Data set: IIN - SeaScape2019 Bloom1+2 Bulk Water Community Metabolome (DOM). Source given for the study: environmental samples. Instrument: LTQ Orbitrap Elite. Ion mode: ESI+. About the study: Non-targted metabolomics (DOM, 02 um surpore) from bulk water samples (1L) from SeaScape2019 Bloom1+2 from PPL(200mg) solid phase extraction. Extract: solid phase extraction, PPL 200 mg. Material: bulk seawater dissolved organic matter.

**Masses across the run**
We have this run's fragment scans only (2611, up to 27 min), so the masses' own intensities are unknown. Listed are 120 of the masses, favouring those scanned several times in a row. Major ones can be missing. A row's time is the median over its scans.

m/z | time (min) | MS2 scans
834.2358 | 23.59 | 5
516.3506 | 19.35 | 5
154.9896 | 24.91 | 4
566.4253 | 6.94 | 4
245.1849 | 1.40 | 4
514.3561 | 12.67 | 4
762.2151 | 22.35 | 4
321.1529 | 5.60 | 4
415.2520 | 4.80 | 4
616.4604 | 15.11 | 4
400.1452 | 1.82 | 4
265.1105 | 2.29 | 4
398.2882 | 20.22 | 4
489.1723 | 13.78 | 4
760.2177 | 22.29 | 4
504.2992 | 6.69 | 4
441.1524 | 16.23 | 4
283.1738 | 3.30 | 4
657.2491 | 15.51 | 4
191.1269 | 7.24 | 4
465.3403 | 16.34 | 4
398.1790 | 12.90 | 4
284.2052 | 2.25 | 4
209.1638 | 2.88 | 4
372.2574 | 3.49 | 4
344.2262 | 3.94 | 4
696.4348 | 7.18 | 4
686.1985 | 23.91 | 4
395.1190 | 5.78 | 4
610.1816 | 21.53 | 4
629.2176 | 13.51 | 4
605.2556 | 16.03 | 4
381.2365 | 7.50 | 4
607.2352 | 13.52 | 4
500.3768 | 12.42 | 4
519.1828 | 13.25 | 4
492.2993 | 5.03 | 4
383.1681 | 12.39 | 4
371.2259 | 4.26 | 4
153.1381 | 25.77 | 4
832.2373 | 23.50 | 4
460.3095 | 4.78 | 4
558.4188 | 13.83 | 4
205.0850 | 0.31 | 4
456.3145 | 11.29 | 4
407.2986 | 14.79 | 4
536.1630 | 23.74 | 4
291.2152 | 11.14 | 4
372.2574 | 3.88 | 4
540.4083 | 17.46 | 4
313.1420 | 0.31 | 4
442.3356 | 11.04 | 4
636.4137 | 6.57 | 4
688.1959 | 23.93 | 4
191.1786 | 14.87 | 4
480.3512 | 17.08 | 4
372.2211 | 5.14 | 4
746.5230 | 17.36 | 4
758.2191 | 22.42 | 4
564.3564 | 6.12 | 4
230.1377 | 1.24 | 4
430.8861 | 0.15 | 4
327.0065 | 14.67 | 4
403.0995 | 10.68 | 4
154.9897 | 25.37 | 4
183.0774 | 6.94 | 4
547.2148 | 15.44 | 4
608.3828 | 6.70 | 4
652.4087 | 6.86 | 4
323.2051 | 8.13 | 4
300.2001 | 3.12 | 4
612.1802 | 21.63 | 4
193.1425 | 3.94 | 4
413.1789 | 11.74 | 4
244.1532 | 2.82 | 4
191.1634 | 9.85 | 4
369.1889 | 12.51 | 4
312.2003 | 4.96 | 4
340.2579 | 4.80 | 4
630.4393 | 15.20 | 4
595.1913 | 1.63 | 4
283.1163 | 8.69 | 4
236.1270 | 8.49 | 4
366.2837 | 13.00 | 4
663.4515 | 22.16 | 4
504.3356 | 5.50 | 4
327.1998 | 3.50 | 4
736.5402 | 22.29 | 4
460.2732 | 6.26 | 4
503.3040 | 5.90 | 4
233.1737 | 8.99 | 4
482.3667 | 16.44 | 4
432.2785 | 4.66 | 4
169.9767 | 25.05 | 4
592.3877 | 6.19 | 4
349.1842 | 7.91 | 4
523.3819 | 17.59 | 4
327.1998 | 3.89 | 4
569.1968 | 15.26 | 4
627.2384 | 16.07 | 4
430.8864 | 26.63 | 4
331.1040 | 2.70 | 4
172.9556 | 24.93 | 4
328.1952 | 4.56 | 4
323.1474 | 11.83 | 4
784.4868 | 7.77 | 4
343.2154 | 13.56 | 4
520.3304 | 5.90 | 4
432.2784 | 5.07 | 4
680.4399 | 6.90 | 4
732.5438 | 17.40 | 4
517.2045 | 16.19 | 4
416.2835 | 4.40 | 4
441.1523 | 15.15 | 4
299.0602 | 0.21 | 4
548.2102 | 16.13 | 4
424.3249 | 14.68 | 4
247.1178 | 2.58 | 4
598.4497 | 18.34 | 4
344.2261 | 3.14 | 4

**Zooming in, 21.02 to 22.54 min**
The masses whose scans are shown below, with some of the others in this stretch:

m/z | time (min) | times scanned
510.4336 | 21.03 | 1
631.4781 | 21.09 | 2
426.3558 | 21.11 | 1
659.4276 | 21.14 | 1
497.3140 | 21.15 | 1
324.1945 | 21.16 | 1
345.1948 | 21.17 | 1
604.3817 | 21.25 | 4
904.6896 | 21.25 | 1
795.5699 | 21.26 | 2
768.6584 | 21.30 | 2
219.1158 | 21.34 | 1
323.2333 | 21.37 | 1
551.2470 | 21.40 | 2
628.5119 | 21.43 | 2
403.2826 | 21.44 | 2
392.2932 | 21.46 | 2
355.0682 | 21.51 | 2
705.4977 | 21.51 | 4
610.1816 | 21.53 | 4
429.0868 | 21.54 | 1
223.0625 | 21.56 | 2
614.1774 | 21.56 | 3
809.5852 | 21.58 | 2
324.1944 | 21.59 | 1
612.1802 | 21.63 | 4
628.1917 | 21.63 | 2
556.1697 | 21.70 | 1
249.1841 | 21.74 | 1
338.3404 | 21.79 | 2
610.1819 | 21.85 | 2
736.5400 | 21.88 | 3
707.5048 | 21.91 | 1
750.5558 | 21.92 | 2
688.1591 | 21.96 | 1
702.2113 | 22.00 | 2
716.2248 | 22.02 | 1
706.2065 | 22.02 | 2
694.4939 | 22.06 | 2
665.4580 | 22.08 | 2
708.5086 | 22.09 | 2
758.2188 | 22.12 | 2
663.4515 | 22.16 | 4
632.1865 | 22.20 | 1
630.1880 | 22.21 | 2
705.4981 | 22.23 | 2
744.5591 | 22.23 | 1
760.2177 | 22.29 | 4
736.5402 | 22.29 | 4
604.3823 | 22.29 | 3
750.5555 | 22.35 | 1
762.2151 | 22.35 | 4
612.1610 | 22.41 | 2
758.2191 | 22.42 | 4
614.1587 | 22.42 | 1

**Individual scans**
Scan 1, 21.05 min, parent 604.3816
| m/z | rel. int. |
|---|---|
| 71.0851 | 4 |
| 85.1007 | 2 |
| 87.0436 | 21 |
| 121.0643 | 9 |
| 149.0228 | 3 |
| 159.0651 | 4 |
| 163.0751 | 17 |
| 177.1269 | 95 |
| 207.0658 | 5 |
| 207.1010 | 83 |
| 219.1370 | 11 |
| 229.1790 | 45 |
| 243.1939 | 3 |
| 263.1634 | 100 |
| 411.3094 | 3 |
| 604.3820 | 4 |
Likely Cc1cc(CCC(=O)OCCOCCOCCOC(=O)CCc2cc(C)c(O)c(C(C)(C)C)c2)cc(C(C)(C)C)c1O (C34H50O8, [M+NH4]+). Confidence 0.82. Likely class: Benzene and substituted derivatives.
Chance of each structure for C34H50O8 [M+NH4]+: Cc1cc(CCC(=O)OCCOCCOCCOC(=O)CCc2cc(C)c(O)c(C(C)(C)C)c2)cc(C(C)(C)C)c1O (0.82); none of these (0.18)
Fragment ions: 71.0851: C5H11+; 87.0436: C4H7O2+; 121.0643: C8H9O+; 159.0651: C7H11O4+; 163.0751: C10H11O2+; 177.1269: C12H17O+ (piece *Cc1cc(C)c(O)c(C(C)(C)C)c1); 207.1010: C12H15O3+; 219.1370: C14H19O2+ (piece *C(=O)CCc1cc(C)c(O)c(C(C)(C)C)c1); 229.1790: C13H25O3+; 263.1634: C16H23O3+ (piece *CCOC(=O)CCc1cc(C)c(O)c(C(C)(C)C)c1); 604.3820: C34H54NO8+ (precursor)

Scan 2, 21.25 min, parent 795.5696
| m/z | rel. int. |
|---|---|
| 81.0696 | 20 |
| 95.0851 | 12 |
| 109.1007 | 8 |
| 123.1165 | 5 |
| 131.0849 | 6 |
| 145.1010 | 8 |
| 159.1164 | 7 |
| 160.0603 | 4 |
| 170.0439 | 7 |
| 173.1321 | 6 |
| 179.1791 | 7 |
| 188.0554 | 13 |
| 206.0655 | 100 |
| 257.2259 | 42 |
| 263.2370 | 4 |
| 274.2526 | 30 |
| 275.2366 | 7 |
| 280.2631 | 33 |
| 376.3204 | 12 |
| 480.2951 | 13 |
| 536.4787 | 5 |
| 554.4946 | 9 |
By mass alone: 173.1321 C13H17+, 159.1164 C12H15+, 145.1010 C11H13+, 131.0849 C10H11+, 123.1165 C9H15+, 109.1007 C8H13+, 95.0851 C7H11+, 81.0696 C6H9+.

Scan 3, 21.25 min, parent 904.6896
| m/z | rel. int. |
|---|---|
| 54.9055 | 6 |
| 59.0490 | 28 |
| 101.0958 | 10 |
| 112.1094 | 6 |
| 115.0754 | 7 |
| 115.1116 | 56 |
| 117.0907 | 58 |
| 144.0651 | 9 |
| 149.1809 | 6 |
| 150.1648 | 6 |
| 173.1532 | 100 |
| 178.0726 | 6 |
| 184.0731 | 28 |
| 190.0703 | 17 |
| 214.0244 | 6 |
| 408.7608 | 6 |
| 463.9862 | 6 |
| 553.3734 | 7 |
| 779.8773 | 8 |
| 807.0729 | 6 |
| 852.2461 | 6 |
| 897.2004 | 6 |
Tentative composition C46H98NO15+. Confidence 0.61.
Chance of each structure for C46H94O15 [M+NH4]+: CCCCOCC(C)OCC(C)OCC(C)OCC(C)OCC(C)OCC(C)OCC(C)OCC(C)OCC(C)OCC(C)OCC(C)OCC(C)OCC(C)OCC(C)O (0.38); CCCCOC(C)COC(C)COC(C)COC(C)COC(C)COC(C)COC(C)COC(C)COC(C)COC(C)COC(C)COC(C)COC(C)COC(C)CO (0.11); none of these (0.51)
Fragment ions: 59.0490: C3H7O+; 101.0958: C6H13O+; 115.0754: C6H11O2+; 115.1116: C7H15O+; 117.0907: C6H13O2+; 173.1532: C10H21O2+; 190.0703: C7H12NO5+

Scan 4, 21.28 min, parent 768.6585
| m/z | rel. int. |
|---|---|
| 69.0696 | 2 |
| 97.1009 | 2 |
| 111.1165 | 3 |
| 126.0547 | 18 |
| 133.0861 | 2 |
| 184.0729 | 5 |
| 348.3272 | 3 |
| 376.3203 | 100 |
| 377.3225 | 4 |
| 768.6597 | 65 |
Tentative composition C48H86N3O4+. Confidence 0.57.
Fragment ions: 126.0547: C6H8NO2+; 376.3203: C24H42NO2+; 768.6597: C48H86N3O4+ (precursor)

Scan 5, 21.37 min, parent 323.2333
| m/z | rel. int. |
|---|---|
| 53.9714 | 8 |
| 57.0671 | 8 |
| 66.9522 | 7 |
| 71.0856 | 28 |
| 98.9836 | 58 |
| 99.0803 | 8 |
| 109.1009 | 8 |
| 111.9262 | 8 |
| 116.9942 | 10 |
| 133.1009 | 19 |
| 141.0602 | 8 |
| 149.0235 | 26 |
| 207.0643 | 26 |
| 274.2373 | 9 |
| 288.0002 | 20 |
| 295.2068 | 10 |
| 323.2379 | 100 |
By mass alone: 133.1009 C10H13+, 109.1009 C8H13+, 99.0803 C6H11O+, 71.0856 C5H11+.

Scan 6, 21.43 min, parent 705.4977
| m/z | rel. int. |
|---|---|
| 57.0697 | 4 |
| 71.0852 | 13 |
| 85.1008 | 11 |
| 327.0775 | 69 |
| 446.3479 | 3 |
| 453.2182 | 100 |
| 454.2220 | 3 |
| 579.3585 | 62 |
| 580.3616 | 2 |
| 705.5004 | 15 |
Tentative composition C45H70O4P+. Confidence 0.67. Likely class: Organic phosphoric acids and derivatives.
Chance of each structure for C45H69O4P [M+H]+: tris(2-nonylphenyl) phosphate, CCCCCCCCCc1ccccc1OP(=O)(Oc1ccccc1CCCCCCCCC)Oc1ccccc1CCCCCCCCC (0.09); tris[2-(7-methyloctyl)phenyl] phosphate, CC(C)CCCCCCc1ccccc1OP(=O)(Oc1ccccc1CCCCCCC(C)C)Oc1ccccc1CCCCCCC(C)C (0.07); tris(4-nonylphenyl) phosphate, CCCCCCCCCc1ccc(OP(=O)(Oc2ccc(CCCCCCCCC)cc2)Oc2ccc(CCCCCCCCC)cc2)cc1 (0.07); CCCCCCC(C)(C)c1ccc(OP(=O)(Oc2ccc(C(C)(C)CCCCCC)cc2)Oc2ccc(C(C)(C)CCCCCC)cc2)cc1 (in silico) (0.04); none of these (0.73)
Fragment ions: 71.0852: C5H11+; 85.1008: C6H13+; 327.0775: C18H16O4P+; 453.2182: C27H34O4P+; 579.3585: C36H52O4P+ loss of C9H18; 705.5004: C45H70O4P+ (precursor)

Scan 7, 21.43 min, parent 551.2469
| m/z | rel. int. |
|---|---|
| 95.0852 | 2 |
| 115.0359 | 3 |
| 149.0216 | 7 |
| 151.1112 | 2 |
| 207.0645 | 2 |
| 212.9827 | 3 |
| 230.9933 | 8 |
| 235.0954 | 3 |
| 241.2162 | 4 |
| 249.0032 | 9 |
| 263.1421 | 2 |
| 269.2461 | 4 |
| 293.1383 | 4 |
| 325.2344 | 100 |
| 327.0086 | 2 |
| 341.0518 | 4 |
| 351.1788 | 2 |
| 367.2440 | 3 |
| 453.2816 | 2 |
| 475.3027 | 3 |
Probably SQMG 14:0, C23H44O11S, as [M+Na]+. Confidence 0.77.
Fragment ions: 230.9933: C6H8NaO6S+; 269.2461: C17H33O2+; 293.1383: C16H21O5+; 325.2344: C17H34NaO4+

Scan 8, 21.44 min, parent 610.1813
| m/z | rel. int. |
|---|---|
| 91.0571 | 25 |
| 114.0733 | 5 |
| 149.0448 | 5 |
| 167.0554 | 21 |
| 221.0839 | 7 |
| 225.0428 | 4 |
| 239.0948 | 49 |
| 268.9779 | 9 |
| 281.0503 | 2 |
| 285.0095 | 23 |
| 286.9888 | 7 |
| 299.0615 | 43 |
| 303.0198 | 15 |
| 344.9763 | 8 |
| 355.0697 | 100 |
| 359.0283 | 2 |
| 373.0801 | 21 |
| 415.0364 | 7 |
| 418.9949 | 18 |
Reads as siloxane background ion. Confidence 0.95.

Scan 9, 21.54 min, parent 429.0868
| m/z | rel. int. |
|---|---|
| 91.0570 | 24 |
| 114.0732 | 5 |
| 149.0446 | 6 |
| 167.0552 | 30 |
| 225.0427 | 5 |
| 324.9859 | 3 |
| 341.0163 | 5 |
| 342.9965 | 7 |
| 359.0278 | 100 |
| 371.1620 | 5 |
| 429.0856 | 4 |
Reads as siloxane background ion. Confidence 0.95.

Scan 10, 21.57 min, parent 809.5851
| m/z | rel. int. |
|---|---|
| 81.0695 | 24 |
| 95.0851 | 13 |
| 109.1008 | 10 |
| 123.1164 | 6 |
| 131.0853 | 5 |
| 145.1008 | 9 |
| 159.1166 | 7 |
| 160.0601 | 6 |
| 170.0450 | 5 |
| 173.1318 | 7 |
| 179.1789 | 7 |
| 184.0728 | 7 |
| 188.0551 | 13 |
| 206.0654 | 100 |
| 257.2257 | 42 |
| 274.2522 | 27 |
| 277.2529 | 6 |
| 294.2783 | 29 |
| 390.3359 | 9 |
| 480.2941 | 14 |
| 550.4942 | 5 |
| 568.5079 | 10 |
By mass alone: 173.1318 C13H17+, 160.0601 C6H10NO4+, 159.1166 C12H15+, 145.1008 C11H13+, 131.0853 C10H11+, 123.1164 C9H15+, 109.1008 C8H13+, 95.0851 C7H11+, 81.0695 C6H9+.

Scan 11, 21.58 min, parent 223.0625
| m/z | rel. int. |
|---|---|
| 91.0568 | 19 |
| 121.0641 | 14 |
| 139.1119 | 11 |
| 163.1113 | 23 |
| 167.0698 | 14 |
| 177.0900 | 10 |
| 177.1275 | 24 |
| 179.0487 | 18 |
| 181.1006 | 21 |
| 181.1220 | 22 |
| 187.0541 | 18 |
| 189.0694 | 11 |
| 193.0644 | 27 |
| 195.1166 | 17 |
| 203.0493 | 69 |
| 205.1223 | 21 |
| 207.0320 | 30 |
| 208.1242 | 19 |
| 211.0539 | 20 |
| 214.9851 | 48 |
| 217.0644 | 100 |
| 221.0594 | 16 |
By mass alone: 121.0641 C8H9O+.

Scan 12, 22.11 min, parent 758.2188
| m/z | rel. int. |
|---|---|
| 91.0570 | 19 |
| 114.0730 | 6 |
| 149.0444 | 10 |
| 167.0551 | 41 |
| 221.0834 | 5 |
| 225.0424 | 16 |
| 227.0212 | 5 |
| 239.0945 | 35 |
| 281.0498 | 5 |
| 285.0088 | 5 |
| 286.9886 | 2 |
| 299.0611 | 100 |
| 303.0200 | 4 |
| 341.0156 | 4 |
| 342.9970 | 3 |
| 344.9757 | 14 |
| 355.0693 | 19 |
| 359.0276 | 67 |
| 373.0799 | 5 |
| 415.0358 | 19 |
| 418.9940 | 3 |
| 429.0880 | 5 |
Reads as siloxane background ion. Confidence 0.95.

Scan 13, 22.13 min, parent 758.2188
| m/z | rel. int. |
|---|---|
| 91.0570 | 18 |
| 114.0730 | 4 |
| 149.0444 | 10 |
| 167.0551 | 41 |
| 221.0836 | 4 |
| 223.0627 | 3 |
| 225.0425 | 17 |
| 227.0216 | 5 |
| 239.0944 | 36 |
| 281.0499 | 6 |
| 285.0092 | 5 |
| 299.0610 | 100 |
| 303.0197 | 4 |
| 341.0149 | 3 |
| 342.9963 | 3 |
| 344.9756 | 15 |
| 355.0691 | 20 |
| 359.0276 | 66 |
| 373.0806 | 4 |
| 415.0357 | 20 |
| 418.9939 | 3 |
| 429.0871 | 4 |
Reads as siloxane background ion. Confidence 0.95.

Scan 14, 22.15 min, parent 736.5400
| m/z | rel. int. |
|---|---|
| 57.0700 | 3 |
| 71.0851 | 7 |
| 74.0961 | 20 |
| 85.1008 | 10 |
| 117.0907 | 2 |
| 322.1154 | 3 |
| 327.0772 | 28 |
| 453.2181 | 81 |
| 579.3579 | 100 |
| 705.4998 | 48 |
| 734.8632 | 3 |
Neutral losses: CH5N to 705.4998. By mass alone: 85.1008 C6H13+, 74.0961 C4H12N+, 71.0851 C5H11+.

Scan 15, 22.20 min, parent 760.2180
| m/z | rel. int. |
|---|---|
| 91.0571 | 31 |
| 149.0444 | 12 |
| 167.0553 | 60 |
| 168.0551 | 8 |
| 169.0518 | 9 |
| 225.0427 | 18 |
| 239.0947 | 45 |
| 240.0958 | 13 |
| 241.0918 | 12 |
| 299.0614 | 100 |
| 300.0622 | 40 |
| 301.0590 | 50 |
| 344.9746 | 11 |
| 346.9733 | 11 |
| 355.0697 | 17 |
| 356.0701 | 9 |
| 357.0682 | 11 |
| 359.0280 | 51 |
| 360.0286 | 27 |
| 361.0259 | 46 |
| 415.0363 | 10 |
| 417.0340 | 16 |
Reads as siloxane background ion. Confidence 0.95.

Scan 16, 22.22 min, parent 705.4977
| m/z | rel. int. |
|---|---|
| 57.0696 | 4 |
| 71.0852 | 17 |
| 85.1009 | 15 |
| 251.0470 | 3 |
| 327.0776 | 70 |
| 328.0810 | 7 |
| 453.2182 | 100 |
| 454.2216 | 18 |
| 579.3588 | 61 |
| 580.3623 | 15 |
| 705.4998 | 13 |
Ion C45H70O4P+, likely [M+H]+ of C45H69O4P; structure open. Confidence 0.72.
Chance of each structure for C45H69O4P [M+H]+: tris(4-nonylphenyl) phosphate, CCCCCCCCCc1ccc(OP(=O)(Oc2ccc(CCCCCCCCC)cc2)Oc2ccc(CCCCCCCCC)cc2)cc1 (0.09); tris(2-nonylphenyl) phosphate, CCCCCCCCCc1ccccc1OP(=O)(Oc1ccccc1CCCCCCCCC)Oc1ccccc1CCCCCCCCC (0.08); tris[2-(7-methyloctyl)phenyl] phosphate, CC(C)CCCCCCc1ccccc1OP(=O)(Oc1ccccc1CCCCCCC(C)C)Oc1ccccc1CCCCCCC(C)C (0.04); none of these (0.79)
Fragment ions: 57.0696: C4H9+; 71.0852: C5H11+; 85.1009: C6H13+; 327.0776: C18H16O4P+; 453.2182: C27H34O4P+; 579.3588: C36H52O4P+ loss of C9H18; 705.4998: C45H70O4P+ (precursor)

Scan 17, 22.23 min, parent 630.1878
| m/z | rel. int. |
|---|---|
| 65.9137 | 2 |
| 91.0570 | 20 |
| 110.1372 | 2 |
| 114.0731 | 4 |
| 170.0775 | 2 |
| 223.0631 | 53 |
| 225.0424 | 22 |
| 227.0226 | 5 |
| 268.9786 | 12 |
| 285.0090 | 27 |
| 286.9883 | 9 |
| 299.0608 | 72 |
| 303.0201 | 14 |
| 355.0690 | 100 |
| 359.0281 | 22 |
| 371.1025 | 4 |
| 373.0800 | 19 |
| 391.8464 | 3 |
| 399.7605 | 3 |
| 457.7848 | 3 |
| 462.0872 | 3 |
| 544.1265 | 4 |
Reads as siloxane background ion. Confidence 0.95.

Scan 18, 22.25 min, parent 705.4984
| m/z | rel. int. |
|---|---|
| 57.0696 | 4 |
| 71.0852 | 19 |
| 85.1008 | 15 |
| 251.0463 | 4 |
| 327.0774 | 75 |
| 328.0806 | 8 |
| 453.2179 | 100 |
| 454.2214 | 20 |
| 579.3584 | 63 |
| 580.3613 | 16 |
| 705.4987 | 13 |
Ion C45H70O4P+, likely [M+H]+ of C45H69O4P; structure open. Confidence 0.72. Likely class: Organic phosphoric acids and derivatives.
Chance of each structure for C45H69O4P [M+H]+: tris(4-nonylphenyl) phosphate, CCCCCCCCCc1ccc(OP(=O)(Oc2ccc(CCCCCCCCC)cc2)Oc2ccc(CCCCCCCCC)cc2)cc1 (0.09); tris(2-nonylphenyl) phosphate, CCCCCCCCCc1ccccc1OP(=O)(Oc1ccccc1CCCCCCCCC)Oc1ccccc1CCCCCCCCC (0.08); tris[2-(7-methyloctyl)phenyl] phosphate, CC(C)CCCCCCc1ccccc1OP(=O)(Oc1ccccc1CCCCCCC(C)C)Oc1ccccc1CCCCCCC(C)C (0.04); none of these (0.79)
Fragment ions: 57.0696: C4H9+; 71.0852: C5H11+; 85.1008: C6H13+; 327.0774: C18H16O4P+; 453.2179: C27H34O4P+; 579.3584: C36H52O4P+ loss of C9H18; 705.4987: C45H70O4P+ (precursor)

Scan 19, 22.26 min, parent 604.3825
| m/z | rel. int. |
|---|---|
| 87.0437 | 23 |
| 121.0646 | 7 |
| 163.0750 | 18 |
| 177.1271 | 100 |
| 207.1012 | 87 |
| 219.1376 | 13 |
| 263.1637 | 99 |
Likely Cc1cc(CCC(=O)OCCOCCOCCOC(=O)CCc2cc(C)c(O)c(C(C)(C)C)c2)cc(C(C)(C)C)c1O (C34H50O8, [M+NH4]+). Confidence 0.85.
Chance of each structure for C34H50O8 [M+NH4]+: Cc1cc(CCC(=O)OCCOCCOCCOC(=O)CCc2cc(C)c(O)c(C(C)(C)C)c2)cc(C(C)(C)C)c1O (0.85); none of these (0.15)
Fragment ions: 87.0437: C4H7O2+; 121.0646: C8H9O+; 163.0750: C10H11O2+; 177.1271: C12H17O+ (piece *Cc1cc(C)c(O)c(C(C)(C)C)c1); 207.1012: C12H15O3+; 219.1376: C14H19O2+ (piece *C(=O)CCc1cc(C)c(O)c(C(C)(C)C)c1); 263.1637: C16H23O3+ (piece *CCOC(=O)CCc1cc(C)c(O)c(C(C)(C)C)c1)

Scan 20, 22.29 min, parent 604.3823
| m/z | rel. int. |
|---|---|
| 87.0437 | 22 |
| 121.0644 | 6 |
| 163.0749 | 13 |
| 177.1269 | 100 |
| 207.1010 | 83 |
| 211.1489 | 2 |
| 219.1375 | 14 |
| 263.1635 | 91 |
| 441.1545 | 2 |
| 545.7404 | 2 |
Likely Cc1cc(CCC(=O)OCCOCCOCCOC(=O)CCc2cc(C)c(O)c(C(C)(C)C)c2)cc(C(C)(C)C)c1O (C34H50O8, [M+NH4]+). Confidence 0.84.
Chance of each structure for C34H50O8 [M+NH4]+: Cc1cc(CCC(=O)OCCOCCOCCOC(=O)CCc2cc(C)c(O)c(C(C)(C)C)c2)cc(C(C)(C)C)c1O (0.84); none of these (0.16)
Fragment ions: 87.0437: C4H7O2+; 121.0644: C8H9O+; 163.0749: C10H11O2+; 177.1269: C12H17O+ (piece *Cc1cc(C)c(O)c(C(C)(C)C)c1); 207.1010: C12H15O3+; 219.1375: C14H19O2+ (piece *C(=O)CCc1cc(C)c(O)c(C(C)(C)C)c1); 263.1635: C16H23O3+ (piece *CCOC(=O)CCc1cc(C)c(O)c(C(C)(C)C)c1)

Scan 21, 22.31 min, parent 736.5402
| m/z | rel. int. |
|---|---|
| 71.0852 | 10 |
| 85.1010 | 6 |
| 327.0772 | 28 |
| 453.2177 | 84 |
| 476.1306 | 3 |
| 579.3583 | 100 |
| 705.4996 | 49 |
Tentative composition C46H75NO4P+. This ion alone may not settle the call. Confidence 0.57.
Fragment ions: 71.0852: C5H11+; 85.1010: C6H13+; 327.0772: C18H16O4P+; 453.2177: C27H34O4P+; 579.3583: C36H52O4P+ loss of C10H23N; 705.4996: C45H70O4P+ loss of CH5N

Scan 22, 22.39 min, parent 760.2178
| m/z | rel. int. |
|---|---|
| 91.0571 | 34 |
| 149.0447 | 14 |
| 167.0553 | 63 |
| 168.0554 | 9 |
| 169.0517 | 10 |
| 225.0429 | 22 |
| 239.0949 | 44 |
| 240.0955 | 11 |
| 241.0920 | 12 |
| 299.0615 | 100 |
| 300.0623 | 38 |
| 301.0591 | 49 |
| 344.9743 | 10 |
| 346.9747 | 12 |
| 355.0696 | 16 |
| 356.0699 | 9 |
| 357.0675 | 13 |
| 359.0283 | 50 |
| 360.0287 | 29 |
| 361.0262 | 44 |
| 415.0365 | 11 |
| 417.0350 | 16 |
Reads as siloxane background ion. Confidence 0.95.

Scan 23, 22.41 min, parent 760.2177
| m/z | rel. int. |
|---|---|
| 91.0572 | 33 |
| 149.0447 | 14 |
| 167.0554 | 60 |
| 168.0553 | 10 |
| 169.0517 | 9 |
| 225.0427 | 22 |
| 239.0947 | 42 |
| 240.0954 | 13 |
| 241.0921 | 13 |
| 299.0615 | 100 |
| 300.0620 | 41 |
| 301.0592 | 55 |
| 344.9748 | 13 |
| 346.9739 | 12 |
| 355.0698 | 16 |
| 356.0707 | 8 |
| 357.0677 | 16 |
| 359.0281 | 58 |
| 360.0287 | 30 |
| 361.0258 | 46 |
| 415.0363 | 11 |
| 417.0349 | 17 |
Reads as siloxane background ion. Confidence 0.95.

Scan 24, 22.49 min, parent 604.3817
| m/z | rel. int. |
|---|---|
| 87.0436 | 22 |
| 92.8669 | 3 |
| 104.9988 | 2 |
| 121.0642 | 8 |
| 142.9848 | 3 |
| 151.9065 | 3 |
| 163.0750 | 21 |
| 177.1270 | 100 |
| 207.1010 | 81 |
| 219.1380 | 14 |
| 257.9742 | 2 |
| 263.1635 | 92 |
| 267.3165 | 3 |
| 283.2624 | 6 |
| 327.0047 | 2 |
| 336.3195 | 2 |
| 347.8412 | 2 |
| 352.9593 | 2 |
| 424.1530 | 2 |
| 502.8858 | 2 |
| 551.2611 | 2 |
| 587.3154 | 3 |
Likely Cc1cc(CCC(=O)OCCOCCOCCOC(=O)CCc2cc(C)c(O)c(C(C)(C)C)c2)cc(C(C)(C)C)c1O (C34H50O8, [M+NH4]+). Confidence 0.83. Likely class: Benzene and substituted derivatives.
Chance of each structure for C34H50O8 [M+NH4]+: Cc1cc(CCC(=O)OCCOCCOCCOC(=O)CCc2cc(C)c(O)c(C(C)(C)C)c2)cc(C(C)(C)C)c1O (0.83); none of these (0.17)
Fragment ions: 87.0436: C4H7O2+; 121.0642: C8H9O+; 163.0750: C10H11O2+; 177.1270: C12H17O+ (piece *Cc1cc(C)c(O)c(C(C)(C)C)c1); 207.1010: C12H15O3+; 219.1380: C14H19O2+ (piece *C(=O)CCc1cc(C)c(O)c(C(C)(C)C)c1); 263.1635: C16H23O3+ (piece *CCOC(=O)CCc1cc(C)c(O)c(C(C)(C)C)c1); 283.2624: C18H35O2+

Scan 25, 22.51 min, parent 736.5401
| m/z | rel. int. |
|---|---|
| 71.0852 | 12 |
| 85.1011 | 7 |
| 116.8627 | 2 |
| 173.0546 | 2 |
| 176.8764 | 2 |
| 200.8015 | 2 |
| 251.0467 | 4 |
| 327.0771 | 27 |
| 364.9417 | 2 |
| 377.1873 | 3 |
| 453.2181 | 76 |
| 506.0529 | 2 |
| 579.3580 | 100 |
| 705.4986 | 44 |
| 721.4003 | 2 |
Tentative composition C46H75NO4P+. This ion alone may not settle the call. Confidence 0.53.
Fragment ions: 71.0852: C5H11+; 85.1011: C6H13+; 251.0467: C12H12O4P+; 327.0771: C18H16O4P+; 453.2181: C27H34O4P+; 579.3580: C36H52O4P+ loss of C10H23N; 705.4986: C45H70O4P+ loss of CH5N

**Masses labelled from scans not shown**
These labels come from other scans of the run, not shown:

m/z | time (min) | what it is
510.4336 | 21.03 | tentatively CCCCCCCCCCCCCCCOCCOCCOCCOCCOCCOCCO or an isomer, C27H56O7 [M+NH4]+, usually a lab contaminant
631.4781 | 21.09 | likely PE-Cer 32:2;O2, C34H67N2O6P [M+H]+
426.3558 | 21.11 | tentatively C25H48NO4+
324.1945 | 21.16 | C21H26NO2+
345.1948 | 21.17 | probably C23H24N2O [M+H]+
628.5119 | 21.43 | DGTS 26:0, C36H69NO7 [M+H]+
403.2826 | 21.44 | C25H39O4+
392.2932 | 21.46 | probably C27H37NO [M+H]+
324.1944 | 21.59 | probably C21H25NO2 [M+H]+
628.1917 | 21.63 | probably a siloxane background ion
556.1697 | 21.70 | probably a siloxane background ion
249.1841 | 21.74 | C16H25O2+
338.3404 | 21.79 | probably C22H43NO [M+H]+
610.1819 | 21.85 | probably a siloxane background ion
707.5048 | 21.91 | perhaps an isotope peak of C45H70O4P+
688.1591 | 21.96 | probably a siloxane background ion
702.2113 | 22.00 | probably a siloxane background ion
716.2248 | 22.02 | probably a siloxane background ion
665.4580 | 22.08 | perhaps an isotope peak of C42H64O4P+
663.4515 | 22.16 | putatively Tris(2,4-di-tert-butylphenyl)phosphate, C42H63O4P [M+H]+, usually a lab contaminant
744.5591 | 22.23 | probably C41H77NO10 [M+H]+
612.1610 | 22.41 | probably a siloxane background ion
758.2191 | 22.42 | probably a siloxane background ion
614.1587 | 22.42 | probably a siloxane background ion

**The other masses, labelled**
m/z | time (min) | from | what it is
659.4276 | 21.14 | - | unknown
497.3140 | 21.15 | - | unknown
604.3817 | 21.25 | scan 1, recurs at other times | likely Cc1cc(CCC(=O)OCCOCCOCCOC(=O)CCc2cc(C)c(O)c(C(C)(C)C)c2)cc(C(C)(C)C)c1O, C34H50O8 [M+NH4]+, usually a lab contaminant (perhaps background, or a peak's tail)
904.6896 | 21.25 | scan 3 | tentatively C46H98NO15+
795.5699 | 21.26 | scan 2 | unknown
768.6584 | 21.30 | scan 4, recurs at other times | tentatively C48H86N3O4+ (perhaps background, or a peak's tail)
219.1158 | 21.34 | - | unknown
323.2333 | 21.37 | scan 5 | unknown
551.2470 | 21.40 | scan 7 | likely SQMG 14:0, C23H44O11S [M+Na]+
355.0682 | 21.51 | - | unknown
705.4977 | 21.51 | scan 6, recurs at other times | tentatively C45H70O4P+ (perhaps background, or a peak's tail)
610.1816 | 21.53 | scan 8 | probably a siloxane background ion
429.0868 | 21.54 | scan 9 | probably a siloxane background ion
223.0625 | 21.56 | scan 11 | unknown
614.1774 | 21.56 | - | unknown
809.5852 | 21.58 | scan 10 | unknown
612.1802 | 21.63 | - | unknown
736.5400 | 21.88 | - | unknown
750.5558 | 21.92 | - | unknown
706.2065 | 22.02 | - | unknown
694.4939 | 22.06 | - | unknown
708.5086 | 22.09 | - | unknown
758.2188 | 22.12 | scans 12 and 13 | probably a siloxane background ion
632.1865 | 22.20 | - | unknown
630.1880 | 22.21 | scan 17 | probably a siloxane background ion
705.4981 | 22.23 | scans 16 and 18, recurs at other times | probably C45H69O4P [M+H]+ (perhaps background, or a peak's tail)
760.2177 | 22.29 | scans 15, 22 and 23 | probably a siloxane background ion
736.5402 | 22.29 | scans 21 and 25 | tentatively C46H75NO4P+
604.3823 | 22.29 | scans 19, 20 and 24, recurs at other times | likely Cc1cc(CCC(=O)OCCOCCOCCOC(=O)CCc2cc(C)c(O)c(C(C)(C)C)c2)cc(C(C)(C)C)c1O, C34H50O8 [M+NH4]+, usually a lab contaminant (perhaps background, or a peak's tail)
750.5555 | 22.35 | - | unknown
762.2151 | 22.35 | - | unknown